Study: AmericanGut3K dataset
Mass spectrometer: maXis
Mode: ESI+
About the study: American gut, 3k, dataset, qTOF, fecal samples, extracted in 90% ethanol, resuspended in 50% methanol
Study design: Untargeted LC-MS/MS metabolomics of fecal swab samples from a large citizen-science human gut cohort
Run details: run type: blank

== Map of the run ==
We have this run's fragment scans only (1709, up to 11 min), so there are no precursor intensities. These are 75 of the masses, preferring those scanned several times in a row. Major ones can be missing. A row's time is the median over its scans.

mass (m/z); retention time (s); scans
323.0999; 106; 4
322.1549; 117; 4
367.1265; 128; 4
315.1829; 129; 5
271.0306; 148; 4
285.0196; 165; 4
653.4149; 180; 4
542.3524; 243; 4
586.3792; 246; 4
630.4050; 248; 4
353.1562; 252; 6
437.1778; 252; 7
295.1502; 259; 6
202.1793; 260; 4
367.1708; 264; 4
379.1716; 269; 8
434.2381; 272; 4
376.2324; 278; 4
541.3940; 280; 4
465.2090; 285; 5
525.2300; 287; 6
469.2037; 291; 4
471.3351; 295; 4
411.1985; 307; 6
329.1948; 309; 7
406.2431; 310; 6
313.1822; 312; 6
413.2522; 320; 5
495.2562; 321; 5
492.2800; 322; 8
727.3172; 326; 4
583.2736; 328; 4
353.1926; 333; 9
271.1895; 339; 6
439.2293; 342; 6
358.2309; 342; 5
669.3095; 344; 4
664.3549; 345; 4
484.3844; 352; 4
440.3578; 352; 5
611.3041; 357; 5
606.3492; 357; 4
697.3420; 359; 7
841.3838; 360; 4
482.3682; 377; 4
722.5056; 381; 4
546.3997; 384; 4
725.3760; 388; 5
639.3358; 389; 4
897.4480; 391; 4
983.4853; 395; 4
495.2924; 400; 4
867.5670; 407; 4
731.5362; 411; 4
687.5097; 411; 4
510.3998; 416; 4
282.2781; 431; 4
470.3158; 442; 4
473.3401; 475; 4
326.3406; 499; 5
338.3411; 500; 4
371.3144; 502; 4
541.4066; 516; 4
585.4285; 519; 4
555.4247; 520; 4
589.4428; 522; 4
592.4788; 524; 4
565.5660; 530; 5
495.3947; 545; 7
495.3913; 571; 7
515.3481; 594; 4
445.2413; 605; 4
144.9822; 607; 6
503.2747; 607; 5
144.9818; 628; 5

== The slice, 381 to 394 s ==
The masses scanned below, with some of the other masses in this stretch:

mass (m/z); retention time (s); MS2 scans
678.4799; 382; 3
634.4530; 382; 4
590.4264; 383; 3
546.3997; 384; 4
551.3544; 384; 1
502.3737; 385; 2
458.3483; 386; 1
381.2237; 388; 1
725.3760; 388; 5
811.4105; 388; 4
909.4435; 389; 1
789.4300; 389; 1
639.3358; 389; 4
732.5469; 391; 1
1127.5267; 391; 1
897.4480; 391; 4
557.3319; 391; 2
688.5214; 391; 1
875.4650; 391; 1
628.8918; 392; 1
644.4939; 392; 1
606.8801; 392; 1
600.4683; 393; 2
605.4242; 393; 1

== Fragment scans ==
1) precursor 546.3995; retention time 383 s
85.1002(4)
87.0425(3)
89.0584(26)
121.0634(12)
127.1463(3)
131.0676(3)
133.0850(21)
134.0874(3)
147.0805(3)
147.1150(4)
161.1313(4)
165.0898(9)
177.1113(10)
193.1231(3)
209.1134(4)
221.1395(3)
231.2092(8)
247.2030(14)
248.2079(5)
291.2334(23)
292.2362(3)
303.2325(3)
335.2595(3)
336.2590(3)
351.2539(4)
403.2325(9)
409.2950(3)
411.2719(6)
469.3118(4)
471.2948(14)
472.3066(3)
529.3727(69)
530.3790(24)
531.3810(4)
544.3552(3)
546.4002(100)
C29H56NO8+; most likely C29H52O8 as [M+NH4]+. No structure assigned. Estimated probability 0.88.
Fragment ions:
546.4002 = C29H56NO8+ (precursor)
529.3727 = C29H53O8+ (loss of NH3)
403.2325 = C20H35O8+
231.2092 = C17H27+
193.1231 = C12H17O2+
165.0898 = C10H13O2+
161.1313 = C12H17+
147.0805 = C10H11O+
85.1002 = C6H13+
Possible structures for C29H52O8 [M+NH4]+ (probability):
CCCCCCC(C)(C)c1ccc(OCCOCCOCCOCCOCCOCCOCCO)cc1 (0.21)
CCCCCCCCCc1ccc(OCCOCCOCCOCCOCCOCCOCCO)cc1 (0.12)
not listed (0.67)

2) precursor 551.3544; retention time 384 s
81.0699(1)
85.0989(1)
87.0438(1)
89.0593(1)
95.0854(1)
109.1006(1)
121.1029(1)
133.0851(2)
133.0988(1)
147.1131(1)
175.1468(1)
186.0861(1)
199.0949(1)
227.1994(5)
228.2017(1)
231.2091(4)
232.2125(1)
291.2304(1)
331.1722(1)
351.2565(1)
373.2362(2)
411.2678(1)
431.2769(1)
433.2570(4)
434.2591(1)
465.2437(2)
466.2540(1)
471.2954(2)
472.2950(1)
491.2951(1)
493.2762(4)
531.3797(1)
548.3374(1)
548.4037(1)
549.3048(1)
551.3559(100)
Comes out with scan 1, and together they fit one molecule, C29H52O8, as [M+NH4]+ there and [M+Na]+ here. The ion is then C29H52NaO8+.
Fragment ions:
551.3559 = C29H52NaO8+ (precursor)
493.2762 = C25H42NaO8+ (loss of C4H10)
491.2951 = C26H44NaO7+ (loss of C3H8O)
471.2954 = C25H43O8+ (loss of C4H9Na)
466.2540 = C23H39NaO8+•
465.2437 = C23H38NaO8+ (loss of C6H14)
433.2570 = C23H38NaO6+
373.2362 = C21H34NaO4+
331.1722 = C14H28NaO7+
227.1994 = C14H27O2+
175.1468 = C13H19+
109.1006 = C8H13+
95.0854 = C7H11+
87.0438 = C4H7O2+
81.0699 = C6H9+

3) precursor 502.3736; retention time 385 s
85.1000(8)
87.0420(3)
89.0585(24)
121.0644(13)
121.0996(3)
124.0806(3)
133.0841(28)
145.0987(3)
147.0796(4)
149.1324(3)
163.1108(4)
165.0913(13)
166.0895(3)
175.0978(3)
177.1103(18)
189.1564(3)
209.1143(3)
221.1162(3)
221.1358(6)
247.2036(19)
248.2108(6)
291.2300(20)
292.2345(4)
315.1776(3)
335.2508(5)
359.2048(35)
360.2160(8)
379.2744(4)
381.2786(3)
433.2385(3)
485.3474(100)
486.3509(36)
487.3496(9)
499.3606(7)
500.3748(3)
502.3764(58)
C27H52NO7+; most likely C27H48O7 as [M+NH4]+. No structure assigned. Estimated probability 0.83.
Fragment ions:
485.3474 = C27H49O7+ (loss of NH3)
359.2048 = C18H31O7+
247.2036 = C17H27O+
165.0913 = C10H13O2+
121.0644 = C8H9O+
85.1000 = C6H13+
Possible structures for C27H48O7 [M+NH4]+ (probability):
CCCCCCC(C)(C)c1ccc(OCCOCCOCCOCCOCCOCCO)cc1 (0.50)
not listed (0.50)

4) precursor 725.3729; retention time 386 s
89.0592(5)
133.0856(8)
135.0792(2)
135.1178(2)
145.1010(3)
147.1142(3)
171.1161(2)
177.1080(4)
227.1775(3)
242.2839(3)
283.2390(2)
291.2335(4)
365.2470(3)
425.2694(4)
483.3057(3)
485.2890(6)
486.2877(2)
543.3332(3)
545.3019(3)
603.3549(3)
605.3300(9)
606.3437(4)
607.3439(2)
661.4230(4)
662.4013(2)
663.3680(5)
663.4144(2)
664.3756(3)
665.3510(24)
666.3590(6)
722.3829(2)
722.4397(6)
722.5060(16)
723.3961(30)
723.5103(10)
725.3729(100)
Tentative composition C35H58NaO14+. A better scan would help confirm this.

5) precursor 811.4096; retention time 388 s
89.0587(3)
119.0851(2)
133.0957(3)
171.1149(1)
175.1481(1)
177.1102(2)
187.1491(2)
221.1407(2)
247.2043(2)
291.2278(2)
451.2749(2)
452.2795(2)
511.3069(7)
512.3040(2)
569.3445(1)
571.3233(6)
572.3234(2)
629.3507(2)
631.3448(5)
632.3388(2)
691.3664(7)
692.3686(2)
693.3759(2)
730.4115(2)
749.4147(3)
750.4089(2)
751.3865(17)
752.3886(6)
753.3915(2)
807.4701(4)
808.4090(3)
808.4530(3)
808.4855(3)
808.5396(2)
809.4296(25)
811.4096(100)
Tentative composition C41H63O16+. A better scan would help confirm this.

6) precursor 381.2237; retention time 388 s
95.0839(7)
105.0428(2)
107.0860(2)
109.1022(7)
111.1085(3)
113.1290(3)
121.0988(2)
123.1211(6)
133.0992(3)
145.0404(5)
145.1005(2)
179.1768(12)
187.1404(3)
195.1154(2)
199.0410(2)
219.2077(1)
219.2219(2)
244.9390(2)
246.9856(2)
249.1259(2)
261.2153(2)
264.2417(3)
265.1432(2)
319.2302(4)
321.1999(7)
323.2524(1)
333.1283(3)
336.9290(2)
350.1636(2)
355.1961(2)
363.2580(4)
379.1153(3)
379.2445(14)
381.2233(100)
Composition C19H34NaO6+; not identified further. A better scan would help confirm this.

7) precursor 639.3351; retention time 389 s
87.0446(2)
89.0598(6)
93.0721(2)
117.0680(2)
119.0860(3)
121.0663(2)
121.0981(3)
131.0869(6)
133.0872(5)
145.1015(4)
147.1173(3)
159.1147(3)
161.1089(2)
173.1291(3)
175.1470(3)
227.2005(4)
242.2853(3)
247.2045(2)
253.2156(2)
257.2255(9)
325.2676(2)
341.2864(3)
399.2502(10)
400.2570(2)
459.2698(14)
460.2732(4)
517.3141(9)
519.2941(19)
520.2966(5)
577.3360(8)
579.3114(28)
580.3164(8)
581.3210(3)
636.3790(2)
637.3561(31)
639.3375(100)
Tentative composition C31H52NaO12+. A better scan would help confirm this. Estimated probability 0.79.
Fragment ions:
639.3375 = C31H52NaO12+ (precursor)
579.3114 = C29H48NaO10+ (loss of C2H4O2)
577.3360 = C30H50NaO9+ (loss of CH2O3)
459.2698 = C25H40NaO6+
399.2502 = C23H36NaO4+
257.2255 = C19H29+
253.2156 = C16H29O2+
247.2045 = C17H27O+
227.2005 = C14H27O2+
175.1470 = C13H19+
147.1173 = C11H15+
145.1015 = C11H13+
119.0860 = C9H11+
89.0598 = C4H9O2+
87.0446 = C4H7O2+

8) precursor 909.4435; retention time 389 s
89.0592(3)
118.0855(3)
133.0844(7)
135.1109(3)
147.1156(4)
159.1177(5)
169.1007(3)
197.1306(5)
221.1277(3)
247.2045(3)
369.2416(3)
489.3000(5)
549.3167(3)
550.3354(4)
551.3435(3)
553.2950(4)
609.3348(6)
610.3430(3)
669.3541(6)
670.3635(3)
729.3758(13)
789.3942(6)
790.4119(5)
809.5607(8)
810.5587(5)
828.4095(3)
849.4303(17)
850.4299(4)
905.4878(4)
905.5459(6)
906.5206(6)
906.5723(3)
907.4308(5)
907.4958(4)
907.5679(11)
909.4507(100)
Losses from the precursor: C6H12O6 to 729.3758. Small ions: 169.1007 C13H13+, 118.0855 C5H12NO2+, 89.0592 C4H9O2+. Commonly read as 89.0592 (polyethylene glycol unit), though other structures fit. Formula: undetermined. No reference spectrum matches.

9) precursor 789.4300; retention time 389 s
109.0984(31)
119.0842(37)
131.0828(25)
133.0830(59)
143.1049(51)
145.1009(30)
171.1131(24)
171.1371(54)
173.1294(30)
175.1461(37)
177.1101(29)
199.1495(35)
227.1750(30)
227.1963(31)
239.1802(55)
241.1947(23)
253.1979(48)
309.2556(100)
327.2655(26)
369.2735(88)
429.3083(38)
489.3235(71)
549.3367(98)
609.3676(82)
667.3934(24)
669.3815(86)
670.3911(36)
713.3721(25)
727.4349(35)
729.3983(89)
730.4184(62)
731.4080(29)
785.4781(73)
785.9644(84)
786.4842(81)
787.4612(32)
Losses from the precursor: C6H12O6 to 609.3676. Small ions: 145.1009 C11H13+. Formula: undetermined. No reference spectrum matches.

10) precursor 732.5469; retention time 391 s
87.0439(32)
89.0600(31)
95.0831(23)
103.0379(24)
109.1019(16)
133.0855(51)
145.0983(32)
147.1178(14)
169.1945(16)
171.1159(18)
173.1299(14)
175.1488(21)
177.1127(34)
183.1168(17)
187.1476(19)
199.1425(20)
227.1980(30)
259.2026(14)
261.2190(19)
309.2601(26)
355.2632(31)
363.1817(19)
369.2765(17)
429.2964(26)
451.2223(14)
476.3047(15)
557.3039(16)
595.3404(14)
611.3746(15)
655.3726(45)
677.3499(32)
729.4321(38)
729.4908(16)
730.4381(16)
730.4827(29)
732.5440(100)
C36H78NO13+; most likely C36H74O13 as [M+NH4]+. No structure assigned.

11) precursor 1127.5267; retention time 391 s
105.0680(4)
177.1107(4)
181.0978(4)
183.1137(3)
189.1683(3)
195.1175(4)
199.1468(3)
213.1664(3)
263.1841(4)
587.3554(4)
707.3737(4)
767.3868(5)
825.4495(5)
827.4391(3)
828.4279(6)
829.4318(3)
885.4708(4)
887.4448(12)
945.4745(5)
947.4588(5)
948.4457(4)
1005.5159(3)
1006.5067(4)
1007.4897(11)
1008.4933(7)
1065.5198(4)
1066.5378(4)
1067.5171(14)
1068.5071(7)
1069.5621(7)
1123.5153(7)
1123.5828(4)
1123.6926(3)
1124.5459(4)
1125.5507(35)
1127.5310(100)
Losses from the precursor: C6H12O6 to 947.4588. Formula: undetermined. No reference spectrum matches.

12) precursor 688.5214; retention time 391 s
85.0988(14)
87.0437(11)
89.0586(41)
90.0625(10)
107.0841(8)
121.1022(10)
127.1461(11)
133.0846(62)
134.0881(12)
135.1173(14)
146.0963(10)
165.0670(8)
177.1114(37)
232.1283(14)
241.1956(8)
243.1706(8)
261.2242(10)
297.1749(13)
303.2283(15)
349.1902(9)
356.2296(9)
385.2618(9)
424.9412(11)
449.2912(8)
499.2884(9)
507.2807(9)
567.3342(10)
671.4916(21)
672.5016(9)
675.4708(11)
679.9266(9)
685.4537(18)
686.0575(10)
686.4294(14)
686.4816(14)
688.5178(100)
C34H74NO12+; most likely C34H70O12 as [M+NH4]+. No structure assigned.

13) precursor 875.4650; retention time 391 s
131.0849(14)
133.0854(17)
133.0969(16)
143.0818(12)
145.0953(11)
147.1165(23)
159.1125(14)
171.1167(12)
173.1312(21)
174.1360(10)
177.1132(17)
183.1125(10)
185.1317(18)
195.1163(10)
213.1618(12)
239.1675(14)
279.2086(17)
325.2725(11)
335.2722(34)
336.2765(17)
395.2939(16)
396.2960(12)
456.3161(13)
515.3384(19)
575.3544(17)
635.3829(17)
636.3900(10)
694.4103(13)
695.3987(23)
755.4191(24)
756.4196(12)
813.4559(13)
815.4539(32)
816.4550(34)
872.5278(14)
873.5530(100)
Tentative composition C43H71O18+. Another ion of the same compound would help confirm this.

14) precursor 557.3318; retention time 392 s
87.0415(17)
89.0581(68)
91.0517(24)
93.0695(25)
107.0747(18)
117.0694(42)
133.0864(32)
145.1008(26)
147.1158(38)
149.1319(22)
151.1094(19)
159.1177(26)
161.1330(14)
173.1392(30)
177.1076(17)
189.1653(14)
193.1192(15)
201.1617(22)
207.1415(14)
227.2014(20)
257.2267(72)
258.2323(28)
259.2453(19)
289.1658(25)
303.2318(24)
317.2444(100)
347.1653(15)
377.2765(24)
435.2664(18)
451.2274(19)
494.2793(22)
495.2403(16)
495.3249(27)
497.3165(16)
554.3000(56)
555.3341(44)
Tentative composition C29H49O10+.

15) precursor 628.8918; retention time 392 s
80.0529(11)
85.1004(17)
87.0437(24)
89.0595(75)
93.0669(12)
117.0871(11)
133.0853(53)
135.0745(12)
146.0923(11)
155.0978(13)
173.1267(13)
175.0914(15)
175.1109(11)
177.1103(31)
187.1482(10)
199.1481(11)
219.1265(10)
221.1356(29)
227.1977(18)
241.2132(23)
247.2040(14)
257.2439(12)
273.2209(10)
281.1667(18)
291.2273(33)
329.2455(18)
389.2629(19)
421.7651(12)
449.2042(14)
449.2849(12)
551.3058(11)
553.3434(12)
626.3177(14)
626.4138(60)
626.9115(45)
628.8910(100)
Small ions: 89.0595 C4H9O2+, 87.0437 C4H7O2+, 85.1004 C6H13+. Commonly read as 89.0595 (polyethylene glycol unit), though other structures fit. Formula: undetermined. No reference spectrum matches.

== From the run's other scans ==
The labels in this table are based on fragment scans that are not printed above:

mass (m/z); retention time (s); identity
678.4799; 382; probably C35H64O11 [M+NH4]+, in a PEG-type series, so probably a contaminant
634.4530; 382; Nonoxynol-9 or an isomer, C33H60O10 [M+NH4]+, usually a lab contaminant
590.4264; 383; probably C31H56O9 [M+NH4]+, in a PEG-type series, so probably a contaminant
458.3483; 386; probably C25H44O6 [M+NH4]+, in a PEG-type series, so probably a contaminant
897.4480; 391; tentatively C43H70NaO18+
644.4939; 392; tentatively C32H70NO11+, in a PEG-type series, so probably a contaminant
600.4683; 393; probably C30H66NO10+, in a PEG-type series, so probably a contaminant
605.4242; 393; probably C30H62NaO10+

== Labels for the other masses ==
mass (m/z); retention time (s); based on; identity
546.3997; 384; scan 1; probably C29H52O8 [M+NH4]+, in a PEG-type series, so probably a contaminant
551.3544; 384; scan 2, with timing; probably [M+Na]+ of the molecule that gives 546.3997 (C29H52O8), in a PEG-type series, so probably a contaminant
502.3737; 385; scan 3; probably C27H48O7 [M+NH4]+, in a PEG-type series, so probably a contaminant
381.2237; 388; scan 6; probably C19H34NaO6+
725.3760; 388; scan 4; tentatively C35H58NaO14+
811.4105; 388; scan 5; tentatively C41H63O16+
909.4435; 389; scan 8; unknown
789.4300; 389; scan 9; unknown
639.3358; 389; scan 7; tentatively C31H52NaO12+
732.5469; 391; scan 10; probably C36H74O13 [M+NH4]+, in a PEG-type series, so probably a contaminant
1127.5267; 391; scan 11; unknown
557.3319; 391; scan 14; tentatively C29H49O10+
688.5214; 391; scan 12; probably C34H70O12 [M+NH4]+, in a PEG-type series, so probably a contaminant
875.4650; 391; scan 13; tentatively C43H71O18+
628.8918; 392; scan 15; unknown
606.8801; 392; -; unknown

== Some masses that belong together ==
- At 384 s, 2 masses probably come from one molecule, C29H52O8, in a PEG-type series, so probably a contaminant: 546.3997 [M+NH4]+ and 551.3544 [M+Na]+.